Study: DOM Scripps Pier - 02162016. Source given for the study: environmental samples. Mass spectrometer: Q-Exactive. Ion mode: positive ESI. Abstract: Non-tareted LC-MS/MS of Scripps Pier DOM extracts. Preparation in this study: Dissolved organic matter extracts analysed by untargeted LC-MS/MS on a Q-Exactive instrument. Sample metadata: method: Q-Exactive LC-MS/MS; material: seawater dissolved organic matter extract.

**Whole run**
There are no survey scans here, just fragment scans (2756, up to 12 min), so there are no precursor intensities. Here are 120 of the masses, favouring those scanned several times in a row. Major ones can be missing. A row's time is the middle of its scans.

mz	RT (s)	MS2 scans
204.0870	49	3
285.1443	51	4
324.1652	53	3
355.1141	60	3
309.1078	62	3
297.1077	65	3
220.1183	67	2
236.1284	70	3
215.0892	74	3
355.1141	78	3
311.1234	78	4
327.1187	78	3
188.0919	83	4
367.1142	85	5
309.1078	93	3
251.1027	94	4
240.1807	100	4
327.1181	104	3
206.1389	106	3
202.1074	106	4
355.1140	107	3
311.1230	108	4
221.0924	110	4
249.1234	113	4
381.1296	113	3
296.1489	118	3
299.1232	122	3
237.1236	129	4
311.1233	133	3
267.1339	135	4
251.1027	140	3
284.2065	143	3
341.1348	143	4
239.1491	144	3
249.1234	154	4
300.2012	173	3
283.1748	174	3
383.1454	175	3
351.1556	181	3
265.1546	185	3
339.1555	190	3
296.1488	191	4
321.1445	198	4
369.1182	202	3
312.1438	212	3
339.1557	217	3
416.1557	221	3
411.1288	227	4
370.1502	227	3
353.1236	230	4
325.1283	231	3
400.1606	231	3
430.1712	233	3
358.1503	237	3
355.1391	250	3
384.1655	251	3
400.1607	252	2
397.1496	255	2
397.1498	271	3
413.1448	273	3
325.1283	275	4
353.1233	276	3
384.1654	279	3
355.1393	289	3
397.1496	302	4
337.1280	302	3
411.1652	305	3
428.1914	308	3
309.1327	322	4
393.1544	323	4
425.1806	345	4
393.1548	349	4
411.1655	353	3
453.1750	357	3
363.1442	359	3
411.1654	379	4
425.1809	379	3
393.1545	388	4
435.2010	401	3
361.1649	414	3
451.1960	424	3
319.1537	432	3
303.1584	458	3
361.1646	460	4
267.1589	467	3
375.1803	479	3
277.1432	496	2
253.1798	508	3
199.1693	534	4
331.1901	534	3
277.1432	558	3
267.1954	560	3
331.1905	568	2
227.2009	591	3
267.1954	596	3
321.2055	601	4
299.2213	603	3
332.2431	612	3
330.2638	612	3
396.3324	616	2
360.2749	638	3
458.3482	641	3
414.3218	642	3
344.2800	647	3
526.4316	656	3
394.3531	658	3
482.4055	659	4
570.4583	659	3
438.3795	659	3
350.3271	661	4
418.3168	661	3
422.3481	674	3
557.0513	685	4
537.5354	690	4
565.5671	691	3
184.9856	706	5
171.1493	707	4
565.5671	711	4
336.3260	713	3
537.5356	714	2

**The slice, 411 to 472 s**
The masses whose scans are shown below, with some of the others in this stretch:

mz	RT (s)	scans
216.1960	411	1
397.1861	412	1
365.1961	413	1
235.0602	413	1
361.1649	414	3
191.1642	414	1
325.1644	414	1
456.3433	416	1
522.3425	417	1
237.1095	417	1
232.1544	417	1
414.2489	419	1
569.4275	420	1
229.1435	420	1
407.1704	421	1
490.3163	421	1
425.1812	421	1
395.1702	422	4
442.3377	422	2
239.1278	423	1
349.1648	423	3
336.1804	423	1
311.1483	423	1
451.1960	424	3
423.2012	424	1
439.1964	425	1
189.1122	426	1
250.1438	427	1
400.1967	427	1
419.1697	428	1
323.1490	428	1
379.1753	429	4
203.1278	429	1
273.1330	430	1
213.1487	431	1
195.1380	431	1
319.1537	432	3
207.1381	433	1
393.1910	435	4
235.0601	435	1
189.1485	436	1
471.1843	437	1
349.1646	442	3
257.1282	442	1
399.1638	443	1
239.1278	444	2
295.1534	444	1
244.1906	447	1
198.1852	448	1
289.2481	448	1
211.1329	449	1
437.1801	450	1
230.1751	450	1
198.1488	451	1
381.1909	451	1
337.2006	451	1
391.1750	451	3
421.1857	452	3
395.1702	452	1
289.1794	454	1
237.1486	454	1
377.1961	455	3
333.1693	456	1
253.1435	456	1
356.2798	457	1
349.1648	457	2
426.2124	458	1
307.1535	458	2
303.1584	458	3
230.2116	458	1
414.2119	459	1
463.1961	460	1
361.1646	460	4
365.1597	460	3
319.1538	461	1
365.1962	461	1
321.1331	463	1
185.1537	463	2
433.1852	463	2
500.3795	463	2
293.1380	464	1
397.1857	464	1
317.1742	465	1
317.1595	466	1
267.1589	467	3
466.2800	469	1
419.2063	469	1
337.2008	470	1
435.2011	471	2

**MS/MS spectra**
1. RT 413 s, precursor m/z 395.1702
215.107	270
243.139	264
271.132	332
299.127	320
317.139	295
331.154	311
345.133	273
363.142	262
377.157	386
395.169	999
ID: Ion C20H27O8+, likely [M+H]+ of C20H26O8; structure open.
Assigned peaks:
- 395.169 = C20H27O8+ precursor
- 345.133 = C19H21O6+
- 331.154 = C19H23O5+ (CH2O2 + H2O lost)
- 317.139 = C18H21O5+ (C2H6O3 lost)
- 299.127 = C18H19O4+
- 271.132 = C17H19O3+
- 243.139 = C16H19O2+
- 215.107 = C14H15O2+

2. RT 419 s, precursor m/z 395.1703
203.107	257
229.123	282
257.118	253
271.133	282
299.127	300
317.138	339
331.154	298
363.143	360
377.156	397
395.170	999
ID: Ion C20H27O8+, likely [M+H]+ of C20H26O8; structure open.
Assigned peaks:
- 395.170 = C20H27O8+ precursor
- 331.154 = C19H23O5+ (CH2O2 + H2O lost)
- 317.138 = C18H21O5+ (C2H6O3 lost)
- 299.127 = C18H19O4+
- 271.133 = C17H19O3+
- 257.118 = C16H17O3+
- 229.123 = C15H17O2+
- 203.107 = C13H15O2+

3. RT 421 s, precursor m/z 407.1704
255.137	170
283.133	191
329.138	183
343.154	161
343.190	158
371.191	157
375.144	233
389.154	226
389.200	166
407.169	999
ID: Ion C21H27O8+, likely [M+H]+ of C21H26O8; structure open.
Assigned peaks:
- 407.169 = C21H27O8+ precursor
- 375.144 = C20H23O7+ (CH4O lost)
- 343.154 = C20H23O5+ (CH2O2 + H2O lost)
- 329.138 = C19H21O5+ (C2H6O3 lost)
- 283.133 = C18H19O3+
- 255.137 = C17H19O2+

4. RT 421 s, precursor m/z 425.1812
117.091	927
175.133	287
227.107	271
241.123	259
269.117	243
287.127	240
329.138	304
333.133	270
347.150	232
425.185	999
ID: Formula candidates: C21H29O9+, score 0.80. If right, neutral C21H28O9, [M+H]+. Assuming C21H29O9+: assigned ions: 347.150 C19H23O6+, 333.133 C18H21O6+, 329.138 C19H21O5+, 287.127 C17H19O4+, 241.123 C16H17O2+, 227.107 C15H15O2+, 175.133 C9H19O3+, 117.091 C6H13O2+.

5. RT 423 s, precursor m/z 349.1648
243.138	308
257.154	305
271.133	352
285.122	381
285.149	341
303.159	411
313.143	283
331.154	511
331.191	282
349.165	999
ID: Ion C19H25O6+, likely [M+H]+ of C19H24O6; structure open.
Assigned peaks:
- 349.165 = C19H25O6+ precursor
- 331.154 = C19H23O5+ (H2O lost)
- 313.143 = C19H21O4+ (2 H2O lost)
- 303.159 = C18H23O4+ (CH2O2 lost)
- 285.149 = C18H21O3+ (CH2O2 + H2O lost)
- 271.133 = C17H19O3+ (C2H6O3 lost)
- 257.154 = C17H21O2+ (C2H4O4 lost)
- 243.138 = C16H19O2+

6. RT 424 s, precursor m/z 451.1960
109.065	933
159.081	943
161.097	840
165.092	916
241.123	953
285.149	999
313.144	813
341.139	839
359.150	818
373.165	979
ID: Best ion formula, uncertain: C23H31O9+.
Assigned peaks:
- 373.165 = C21H25O6+ (C2H6O3 lost)
- 359.150 = C20H23O6+ (C3H8O3 lost)
- 341.139 = C20H21O5+
- 313.144 = C19H21O4+
- 285.149 = C18H21O3+
- 241.123 = C16H17O2+
- 165.092 = C10H13O2+
- 161.097 = C11H13O+
- 159.081 = C11H11O+
- 109.065 = C7H9O+

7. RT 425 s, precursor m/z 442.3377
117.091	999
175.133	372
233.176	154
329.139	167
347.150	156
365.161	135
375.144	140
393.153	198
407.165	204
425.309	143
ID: [M+NH4]+ of C21H44O8; probably PPG (7), CC(O)COC(C)COC(C)COC(C)COC(C)COC(C)COC(C)CO or a near isomer.

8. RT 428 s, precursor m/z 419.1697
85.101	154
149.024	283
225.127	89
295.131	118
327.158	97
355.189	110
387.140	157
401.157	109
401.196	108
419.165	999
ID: Fragments with one fitting formula: 85.101 C6H13+.

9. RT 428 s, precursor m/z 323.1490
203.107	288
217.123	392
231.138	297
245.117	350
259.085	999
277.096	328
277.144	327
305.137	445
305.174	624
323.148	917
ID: Ion C17H23O6+, likely [M+H]+ of C17H22O6; structure open. A better scan would help confirm this.
Assigned peaks:
- 323.148 = C17H23O6+ precursor
- 277.144 = C16H21O4+ (CH2O2 lost)
- 245.117 = C15H17O3+ (C2H6O3 lost)
- 231.138 = C15H19O2+ (C2H4O4 lost)
- 217.123 = C14H17O2+
- 203.107 = C13H15O2+

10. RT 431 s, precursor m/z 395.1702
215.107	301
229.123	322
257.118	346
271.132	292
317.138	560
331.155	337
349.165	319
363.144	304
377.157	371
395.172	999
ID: Ion C20H27O8+, likely [M+H]+ of C20H26O8; structure open.
Assigned peaks:
- 395.172 = C20H27O8+ precursor
- 363.144 = C19H23O7+ (CH4O lost)
- 349.165 = C19H25O6+ (CH2O2 lost)
- 331.155 = C19H23O5+ (CH2O2 + H2O lost)
- 317.138 = C18H21O5+ (C2H6O3 lost)
- 271.132 = C17H19O3+
- 257.118 = C16H17O3+
- 229.123 = C15H17O2+
- 215.107 = C14H15O2+

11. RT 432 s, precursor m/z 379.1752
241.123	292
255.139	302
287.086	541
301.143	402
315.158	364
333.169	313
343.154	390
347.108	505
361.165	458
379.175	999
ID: Ion C20H27O7+, likely [M+H]+ of C20H26O7; structure open.
Assigned peaks:
- 379.175 = C20H27O7+ precursor
- 361.165 = C20H25O6+ (H2O lost)
- 343.154 = C20H23O5+ (2 H2O lost)
- 333.169 = C19H25O5+ (CH2O2 lost)
- 315.158 = C19H23O4+ (CH2O2 + H2O lost)
- 301.143 = C18H21O4+ (C2H6O3 lost)
- 255.139 = C17H19O2+
- 241.123 = C16H17O2+

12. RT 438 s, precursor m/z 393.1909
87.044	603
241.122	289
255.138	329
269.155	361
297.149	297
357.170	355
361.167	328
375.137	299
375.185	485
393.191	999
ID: Ion C21H29O7+, likely [M+H]+ of C21H28O7; structure open.
Assigned peaks:
- 393.191 = C21H29O7+ precursor
- 357.170 = C21H25O5+ (2 H2O lost)
- 297.149 = C19H21O3+
- 269.155 = C18H21O2+
- 255.138 = C17H19O2+
- 241.122 = C16H17O2+
- 87.044 = C4H7O2+

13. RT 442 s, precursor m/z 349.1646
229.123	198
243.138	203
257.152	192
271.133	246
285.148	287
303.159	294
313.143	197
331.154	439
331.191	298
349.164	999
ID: Ion C19H25O6+, likely [M+H]+ of C19H24O6; structure open.
Assigned peaks:
- 349.164 = C19H25O6+ precursor
- 331.154 = C19H23O5+ (H2O lost)
- 313.143 = C19H21O4+ (2 H2O lost)
- 303.159 = C18H23O4+ (CH2O2 lost)
- 285.148 = C18H21O3+ (CH2O2 + H2O lost)
- 271.133 = C17H19O3+ (C2H6O3 lost)
- 243.138 = C16H19O2+
- 229.123 = C15H17O2+

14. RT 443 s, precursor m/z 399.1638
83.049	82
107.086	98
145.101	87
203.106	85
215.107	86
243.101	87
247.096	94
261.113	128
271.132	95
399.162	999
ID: Best ion formula, uncertain: C17H28NaO9+. A better scan would help confirm this.
Assigned peaks:
- 399.162 = C17H28NaO9+ precursor
- 261.113 = C15H17O4+
- 247.096 = C14H15O4+
- 243.101 = C15H15O3+
- 215.107 = C14H15O2+
- 203.106 = C13H15O2+
- 145.101 = C11H13+
- 107.086 = C8H11+
- 83.049 = C5H7O+

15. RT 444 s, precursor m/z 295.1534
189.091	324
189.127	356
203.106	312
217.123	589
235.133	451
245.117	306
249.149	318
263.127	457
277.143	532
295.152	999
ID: Precursor loses H2O to 277.143, CH4O to 263.127, CH2O2 to 249.149, C2H4O2 to 235.133.

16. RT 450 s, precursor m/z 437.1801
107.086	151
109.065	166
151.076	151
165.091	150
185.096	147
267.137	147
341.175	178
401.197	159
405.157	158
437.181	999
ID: Best ion formula, uncertain: C22H29O9+.
Candidates for C22H28O9 [M+H]+, with the chance of each:
- holocanthone, CC(=O)OC1C(=O)OC2CC3C(C)=CC(=O)C(O)C3(C)C3C4(O)OCC23C1C(C)C4O 0.29
- none of these 0.71
Assigned peaks:
- 437.181 = C22H29O9+ precursor
- 341.175 = C21H25O4+ (CH4O5 lost)
- 267.137 = C18H19O2+
- 185.096 = C13H13O+
- 165.091 = C10H13O2+
- 151.076 = C9H11O2+
- 109.065 = C7H9O+
- 107.086 = C8H11+

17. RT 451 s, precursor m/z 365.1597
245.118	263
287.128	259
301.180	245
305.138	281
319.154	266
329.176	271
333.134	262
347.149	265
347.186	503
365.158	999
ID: Ion C19H25O7+, likely [M+H]+ of C19H24O7; structure open.
Assigned peaks:
- 365.158 = C19H25O7+ precursor
- 347.149 = C19H23O6+ (H2O lost)
- 333.134 = C18H21O6+ (CH4O lost)
- 319.154 = C18H23O5+ (CH2O2 lost)
- 305.138 = C17H21O5+ (C2H4O2 lost)
- 287.128 = C17H19O4+ (C2H6O3 lost)
- 245.118 = C15H17O3+

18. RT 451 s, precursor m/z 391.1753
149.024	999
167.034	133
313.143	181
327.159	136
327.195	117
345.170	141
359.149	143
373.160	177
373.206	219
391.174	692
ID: Ion C21H27O7+, likely [M+H]+ of C21H26O7; structure open.
Assigned peaks:
- 391.174 = C21H27O7+ precursor
- 359.149 = C20H23O6+ (CH4O lost)
- 345.170 = C20H25O5+ (CH2O2 lost)
- 327.159 = C20H23O4+ (CH2O2 + H2O lost)
- 313.143 = C19H21O4+ (C2H6O3 lost)
- 167.034 = C8H7O4+
- 149.024 = C8H5O3+

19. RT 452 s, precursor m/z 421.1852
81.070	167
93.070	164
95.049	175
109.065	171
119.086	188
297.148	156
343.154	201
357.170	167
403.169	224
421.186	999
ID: Best ion formula, uncertain: C22H29O8+.
Assigned peaks:
- 421.186 = C22H29O8+ precursor
- 357.170 = C21H25O5+ (CH2O2 + H2O lost)
- 343.154 = C20H23O5+ (C2H6O3 lost)
- 297.148 = C19H21O3+
- 119.086 = C9H11+
- 109.065 = C7H9O+
- 95.049 = C6H7O+
- 93.070 = C7H9+
- 81.070 = C6H9+

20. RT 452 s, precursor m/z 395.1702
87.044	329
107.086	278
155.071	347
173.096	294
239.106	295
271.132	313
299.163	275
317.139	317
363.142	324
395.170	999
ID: Best ion formula, uncertain: C20H27O8+.
Assigned peaks:
- 395.170 = C20H27O8+ precursor
- 317.139 = C18H21O5+ (C2H6O3 lost)
- 299.163 = C19H23O3+ (CH4O5 lost)
- 271.132 = C17H19O3+
- 173.096 = C12H13O+
- 155.071 = C8H11O3+
- 107.086 = C8H11+
- 87.044 = C4H7O2+

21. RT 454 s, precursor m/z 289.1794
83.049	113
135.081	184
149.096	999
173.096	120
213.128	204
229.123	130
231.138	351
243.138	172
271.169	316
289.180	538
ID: Ion formula C18H25O3+; adduct and structure open.
Assigned peaks:
- 289.180 = C18H25O3+ precursor
- 271.169 = C18H23O2+ (H2O lost)
- 243.138 = C16H19O2+ (C2H6O lost)
- 231.138 = C15H19O2+ (C3H6O lost)
- 229.123 = C15H17O2+ (C3H8O lost)
- 213.128 = C15H17O+ (C3H8O2 lost)
- 173.096 = C12H13O+
- 149.096 = C10H13O+
- 135.081 = C9H11O+
- 83.049 = C5H7O+

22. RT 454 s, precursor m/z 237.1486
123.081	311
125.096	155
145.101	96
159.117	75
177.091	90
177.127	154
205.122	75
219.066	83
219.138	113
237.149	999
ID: Ion C14H21O3+, likely [M+H]+ of C14H20O3; structure open.
Assigned peaks:
- 237.149 = C14H21O3+ precursor
- 219.138 = C14H19O2+ (H2O lost)
- 205.122 = C13H17O2+ (CH4O lost)
- 177.127 = C12H17O+ (C2H4O2 lost)
- 177.091 = C11H13O2+ (C3H8O lost)
- 159.117 = C12H15+ (C2H6O3 lost)
- 145.101 = C11H13+ (C3H8O3 lost)
- 125.096 = C8H13O+
- 123.081 = C8H11O+

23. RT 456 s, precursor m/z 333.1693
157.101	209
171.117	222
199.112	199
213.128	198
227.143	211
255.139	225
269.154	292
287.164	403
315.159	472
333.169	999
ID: Ion formula C19H25O5+; adduct and structure open.
Assigned peaks:
- 333.169 = C19H25O5+ precursor
- 315.159 = C19H23O4+ (H2O lost)
- 287.164 = C18H23O3+ (CH2O2 lost)
- 269.154 = C18H21O2+ (CH2O2 + H2O lost)
- 255.139 = C17H19O2+ (C2H6O3 lost)
- 227.143 = C16H19O+
- 213.128 = C15H17O+
- 199.112 = C14H15O+
- 171.117 = C13H15+
- 157.101 = C12H13+

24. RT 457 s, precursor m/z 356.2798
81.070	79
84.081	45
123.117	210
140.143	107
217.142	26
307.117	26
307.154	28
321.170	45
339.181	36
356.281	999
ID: Ion C20H38NO4+, likely [M+H]+ of C20H37NO4; structure open. Likely class: Fatty Acyls. A better scan would help confirm this.
Candidates for C20H37NO4 [M+H]+, with the chance of each:
- COC(=O)CCCCCCCCC(=O)OC1CC(C)(C)NC(C)(C)C1 (in silico) 0.18
- none of these 0.82
Assigned peaks:
- 356.281 = C20H38NO4+ precursor
- 140.143 = C9H18N+
- 123.117 = C9H15+
- 84.081 = C5H10N+
- 81.070 = C6H9+

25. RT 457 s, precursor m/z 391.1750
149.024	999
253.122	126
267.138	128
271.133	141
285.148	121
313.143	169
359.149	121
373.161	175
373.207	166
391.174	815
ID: Ion C21H27O7+, likely [M+H]+ of C21H26O7; structure open.
Assigned peaks:
- 391.174 = C21H27O7+ precursor
- 359.149 = C20H23O6+ (CH4O lost)
- 313.143 = C19H21O4+ (C2H6O3 lost)
- 271.133 = C17H19O3+
- 267.138 = C18H19O2+
- 253.122 = C17H17O2+
- 149.024 = C8H5O3+

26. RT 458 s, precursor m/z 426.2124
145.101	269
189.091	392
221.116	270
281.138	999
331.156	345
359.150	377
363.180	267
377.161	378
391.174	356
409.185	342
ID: Ion C21H32NO8+, likely [M+NH4]+ of C21H28O8; structure open. A better scan would help confirm this.
Assigned peaks:
- 409.185 = C21H29O8+ (NH3 lost)
- 377.161 = C20H25O7+
- 363.180 = C20H27O6+ (CH5NO2 lost)
- 359.150 = C20H23O6+
- 331.156 = C19H23O5+
- 281.138 = C15H21O5+
- 189.091 = C12H13O2+
- 145.101 = C11H13+

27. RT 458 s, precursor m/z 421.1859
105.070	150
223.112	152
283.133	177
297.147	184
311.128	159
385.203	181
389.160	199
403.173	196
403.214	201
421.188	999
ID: Best ion formula, uncertain: C22H29O8+.
Assigned peaks:
- 421.188 = C22H29O8+ precursor
- 389.160 = C21H25O7+ (CH4O lost)
- 311.128 = C19H19O4+
- 283.133 = C18H19O3+
- 223.112 = C16H15O+
- 105.070 = C8H9+

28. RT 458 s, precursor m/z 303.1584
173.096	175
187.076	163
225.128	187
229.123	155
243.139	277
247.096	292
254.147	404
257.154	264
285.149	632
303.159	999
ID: Best ion formula, uncertain: C18H23O4+.
Assigned peaks:
- 303.159 = C18H23O4+ precursor
- 285.149 = C18H21O3+ (H2O lost)
- 257.154 = C17H21O2+ (CH2O2 lost)
- 247.096 = C14H15O4+ (C4H8 lost)
- 243.139 = C16H19O2+ (C2H4O2 lost)
- 229.123 = C15H17O2+ (C3H6O2 lost)
- 225.128 = C16H17O+ (C2H6O3 lost)
- 187.076 = C12H11O2+
- 173.096 = C12H13O+

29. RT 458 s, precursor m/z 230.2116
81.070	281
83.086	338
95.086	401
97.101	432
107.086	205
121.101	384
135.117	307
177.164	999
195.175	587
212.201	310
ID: Ion formula C13H28NO2+; adduct and structure open.
Assigned peaks:
- 212.201 = C13H26NO+ (H2O lost)
- 195.175 = C13H23O+ (H2O + NH3 lost)
- 177.164 = C13H21+ (2 H2O + NH3 lost)
- 135.117 = C10H15+
- 121.101 = C9H13+
- 107.086 = C8H11+
- 97.101 = C7H13+
- 95.086 = C7H11+
- 83.086 = C6H11+
- 81.070 = C6H9+

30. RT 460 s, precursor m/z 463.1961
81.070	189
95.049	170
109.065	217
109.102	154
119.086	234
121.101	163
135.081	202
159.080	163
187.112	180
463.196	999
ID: Best ion formula, uncertain: C24H31O9+.
Assigned peaks:
- 463.196 = C24H31O9+ precursor
- 187.112 = C13H15O+
- 159.080 = C11H11O+
- 135.081 = C9H11O+
- 121.101 = C9H13+
- 119.086 = C9H11+
- 109.102 = C8H13+
- 109.065 = C7H9O+
- 95.049 = C6H7O+
- 81.070 = C6H9+

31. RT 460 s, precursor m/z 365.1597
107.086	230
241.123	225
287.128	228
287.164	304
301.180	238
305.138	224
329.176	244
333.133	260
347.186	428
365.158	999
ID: Ion formula C19H25O7+; adduct and structure open.
Assigned peaks:
- 365.158 = C19H25O7+ precursor
- 333.133 = C18H21O6+ (CH4O lost)
- 305.138 = C17H21O5+ (C2H4O2 lost)
- 287.164 = C18H23O3+ (CH2O4 lost)
- 287.128 = C17H19O4+ (C2H6O3 lost)
- 241.123 = C16H17O2+
- 107.086 = C8H11+

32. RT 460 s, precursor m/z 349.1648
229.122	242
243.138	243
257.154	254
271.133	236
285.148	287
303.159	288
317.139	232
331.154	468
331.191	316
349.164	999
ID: Ion C19H25O6+, likely [M+H]+ of C19H24O6; structure open.
Assigned peaks:
- 349.164 = C19H25O6+ precursor
- 331.154 = C19H23O5+ (H2O lost)
- 317.139 = C18H21O5+ (CH4O lost)
- 303.159 = C18H23O4+ (CH2O2 lost)
- 285.148 = C18H21O3+ (CH2O2 + H2O lost)
- 271.133 = C17H19O3+ (C2H6O3 lost)
- 257.154 = C17H21O2+ (C2H4O4 lost)
- 243.138 = C16H19O2+
- 229.122 = C15H17O2+

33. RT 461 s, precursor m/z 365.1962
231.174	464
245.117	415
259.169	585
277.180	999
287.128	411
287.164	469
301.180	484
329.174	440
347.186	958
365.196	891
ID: Ion C20H29O6+, likely [M+H]+ of C20H28O6; structure open.
Assigned peaks:
- 365.196 = C20H29O6+ precursor
- 347.186 = C20H27O5+ (H2O lost)
- 329.174 = C20H25O4+ (2 H2O lost)
- 301.180 = C19H25O3+ (CH2O2 + H2O lost)
- 287.164 = C18H23O3+ (C2H6O3 lost)
- 287.128 = C17H19O4+
- 277.180 = C17H25O3+ (C3H4O3 lost)
- 259.169 = C17H23O2+
- 245.117 = C15H17O3+
- 231.174 = C16H23O+

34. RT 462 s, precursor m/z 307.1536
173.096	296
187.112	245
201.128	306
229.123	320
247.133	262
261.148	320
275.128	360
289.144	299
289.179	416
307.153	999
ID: Ion formula C17H23O5+; adduct and structure open.
Assigned peaks:
- 307.153 = C17H23O5+ precursor
- 289.144 = C17H21O4+ (H2O lost)
- 275.128 = C16H19O4+ (CH4O lost)
- 261.148 = C16H21O3+ (CH2O2 lost)
- 247.133 = C15H19O3+ (C2H4O2 lost)
- 229.123 = C15H17O2+ (C2H6O3 lost)
- 201.128 = C14H17O+
- 187.112 = C13H15O+
- 173.096 = C12H13O+

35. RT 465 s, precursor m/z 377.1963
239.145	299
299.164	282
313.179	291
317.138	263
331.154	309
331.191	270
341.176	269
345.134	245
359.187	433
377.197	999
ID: Ion C21H29O6+, likely [M+H]+ of C21H28O6; structure open.
Assigned peaks:
- 377.197 = C21H29O6+ precursor
- 359.187 = C21H27O5+ (H2O lost)
- 341.176 = C21H25O4+ (2 H2O lost)
- 331.191 = C20H27O4+ (CH2O2 lost)
- 331.154 = C19H23O5+ (C2H6O lost)
- 317.138 = C18H21O5+ (C3H8O lost)
- 313.179 = C20H25O3+ (CH2O2 + H2O lost)
- 299.164 = C19H23O3+ (C2H6O3 lost)

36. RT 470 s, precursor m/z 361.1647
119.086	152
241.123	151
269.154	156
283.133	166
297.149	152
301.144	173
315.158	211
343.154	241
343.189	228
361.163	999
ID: Ion C20H25O6+, likely [M+H]+ of C20H24O6; structure open.
Assigned peaks:
- 361.163 = C20H25O6+ precursor
- 343.154 = C20H23O5+ (H2O lost)
- 301.144 = C18H21O4+ (C2H4O2 lost)
- 297.149 = C19H21O3+ (CH2O2 + H2O lost)
- 283.133 = C18H19O3+ (C2H6O3 lost)
- 269.154 = C18H21O2+ (C2H4O4 lost)
- 241.123 = C16H17O2+
- 119.086 = C9H11+

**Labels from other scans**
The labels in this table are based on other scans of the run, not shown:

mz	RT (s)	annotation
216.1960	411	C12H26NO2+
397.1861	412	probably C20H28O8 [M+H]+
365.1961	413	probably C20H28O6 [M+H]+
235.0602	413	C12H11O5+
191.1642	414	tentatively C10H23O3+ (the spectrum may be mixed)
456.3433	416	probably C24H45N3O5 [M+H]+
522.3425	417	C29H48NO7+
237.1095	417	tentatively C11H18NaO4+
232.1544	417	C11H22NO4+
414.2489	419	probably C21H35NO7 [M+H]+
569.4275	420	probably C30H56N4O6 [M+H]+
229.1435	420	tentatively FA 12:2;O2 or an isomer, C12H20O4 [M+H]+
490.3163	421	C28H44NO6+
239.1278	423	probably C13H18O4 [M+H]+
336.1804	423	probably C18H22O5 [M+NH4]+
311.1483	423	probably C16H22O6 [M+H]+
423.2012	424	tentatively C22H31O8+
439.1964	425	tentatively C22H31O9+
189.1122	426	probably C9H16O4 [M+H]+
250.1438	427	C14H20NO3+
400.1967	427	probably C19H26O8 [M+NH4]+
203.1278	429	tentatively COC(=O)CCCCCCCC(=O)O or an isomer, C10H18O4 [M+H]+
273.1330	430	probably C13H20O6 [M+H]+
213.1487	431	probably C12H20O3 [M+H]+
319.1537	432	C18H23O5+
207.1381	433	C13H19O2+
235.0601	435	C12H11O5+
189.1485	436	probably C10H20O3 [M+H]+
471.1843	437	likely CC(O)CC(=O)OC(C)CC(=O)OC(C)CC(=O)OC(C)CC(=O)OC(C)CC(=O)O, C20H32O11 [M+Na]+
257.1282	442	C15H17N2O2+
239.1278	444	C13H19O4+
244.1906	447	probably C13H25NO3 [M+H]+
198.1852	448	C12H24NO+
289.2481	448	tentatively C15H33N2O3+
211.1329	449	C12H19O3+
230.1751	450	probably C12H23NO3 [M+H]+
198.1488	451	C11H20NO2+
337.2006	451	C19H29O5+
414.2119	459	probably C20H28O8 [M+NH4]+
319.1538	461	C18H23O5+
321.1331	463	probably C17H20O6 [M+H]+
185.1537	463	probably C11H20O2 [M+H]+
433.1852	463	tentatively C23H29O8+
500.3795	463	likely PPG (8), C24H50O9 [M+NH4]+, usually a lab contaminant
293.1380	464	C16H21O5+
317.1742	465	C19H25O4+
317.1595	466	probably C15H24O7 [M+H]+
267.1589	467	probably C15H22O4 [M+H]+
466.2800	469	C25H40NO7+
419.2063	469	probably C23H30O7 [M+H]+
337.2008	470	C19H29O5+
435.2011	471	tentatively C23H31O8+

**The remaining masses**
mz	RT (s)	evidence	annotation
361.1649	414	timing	probably [M+H-2H2O]+ of the molecule that gives 397.1861 (C20H28O8)
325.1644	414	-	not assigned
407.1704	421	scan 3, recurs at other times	probably C21H26O8 [M+H]+ (perhaps background, or a peak's tail)
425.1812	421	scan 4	not assigned
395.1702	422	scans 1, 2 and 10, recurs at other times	probably C20H26O8 [M+H]+ (perhaps background, or a peak's tail)
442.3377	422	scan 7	likely PPG (7) or an isomer, C21H44O8 [M+NH4]+, usually a lab contaminant
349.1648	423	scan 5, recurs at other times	probably C19H24O6 [M+H]+ (perhaps background, or a peak's tail)
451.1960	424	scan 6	tentatively C23H31O9+
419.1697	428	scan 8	not assigned
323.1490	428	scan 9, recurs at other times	probably C17H22O6 [M+H]+ (perhaps background, or a peak's tail)
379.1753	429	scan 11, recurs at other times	probably C20H26O7 [M+H]+ (perhaps background, or a peak's tail)
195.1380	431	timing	probably [M+H-H2O]+ of the molecule that gives 213.1487 (C12H20O3)
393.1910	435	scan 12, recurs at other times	probably C21H28O7 [M+H]+ (perhaps background, or a peak's tail)
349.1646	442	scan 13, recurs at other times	probably C19H24O6 [M+H]+ (perhaps background, or a peak's tail)
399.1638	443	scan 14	tentatively C17H28NaO9+
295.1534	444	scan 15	not assigned
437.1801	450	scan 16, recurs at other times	tentatively C22H29O9+ (perhaps background, or a peak's tail)
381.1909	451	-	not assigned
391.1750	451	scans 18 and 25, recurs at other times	probably C21H26O7 [M+H]+ (perhaps background, or a peak's tail)
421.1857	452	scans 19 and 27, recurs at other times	tentatively C22H29O8+ (perhaps background, or a peak's tail)
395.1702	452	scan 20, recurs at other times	tentatively C20H27O8+ (perhaps background, or a peak's tail)
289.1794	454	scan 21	C18H25O3+
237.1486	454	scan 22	probably C14H20O3 [M+H]+
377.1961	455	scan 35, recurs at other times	probably C21H28O6 [M+H]+ (perhaps background, or a peak's tail)
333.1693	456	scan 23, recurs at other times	C19H25O5+ (perhaps background, or a peak's tail)
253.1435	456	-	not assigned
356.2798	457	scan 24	probably C20H37NO4 [M+H]+
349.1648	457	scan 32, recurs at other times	probably C19H24O6 [M+H]+ (perhaps background, or a peak's tail)
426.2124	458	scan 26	probably C21H28O8 [M+NH4]+
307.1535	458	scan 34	C17H23O5+
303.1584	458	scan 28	tentatively C18H23O4+
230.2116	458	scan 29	C13H28NO2+
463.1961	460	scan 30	tentatively C24H31O9+
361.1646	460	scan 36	probably C20H24O6 [M+H]+
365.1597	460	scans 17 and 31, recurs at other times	probably C19H24O7 [M+H]+ (perhaps background, or a peak's tail)
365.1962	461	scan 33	probably C20H28O6 [M+H]+
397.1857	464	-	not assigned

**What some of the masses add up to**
- At 412 s, 2 masses probably come from one molecule, C20H28O8: 397.1861 [M+H]+ and 361.1649 [M+H-2H2O]+.
- At 431 s, 2 masses probably come from one molecule, C12H20O3: 213.1487 [M+H]+ and 195.1380 [M+H-H2O]+.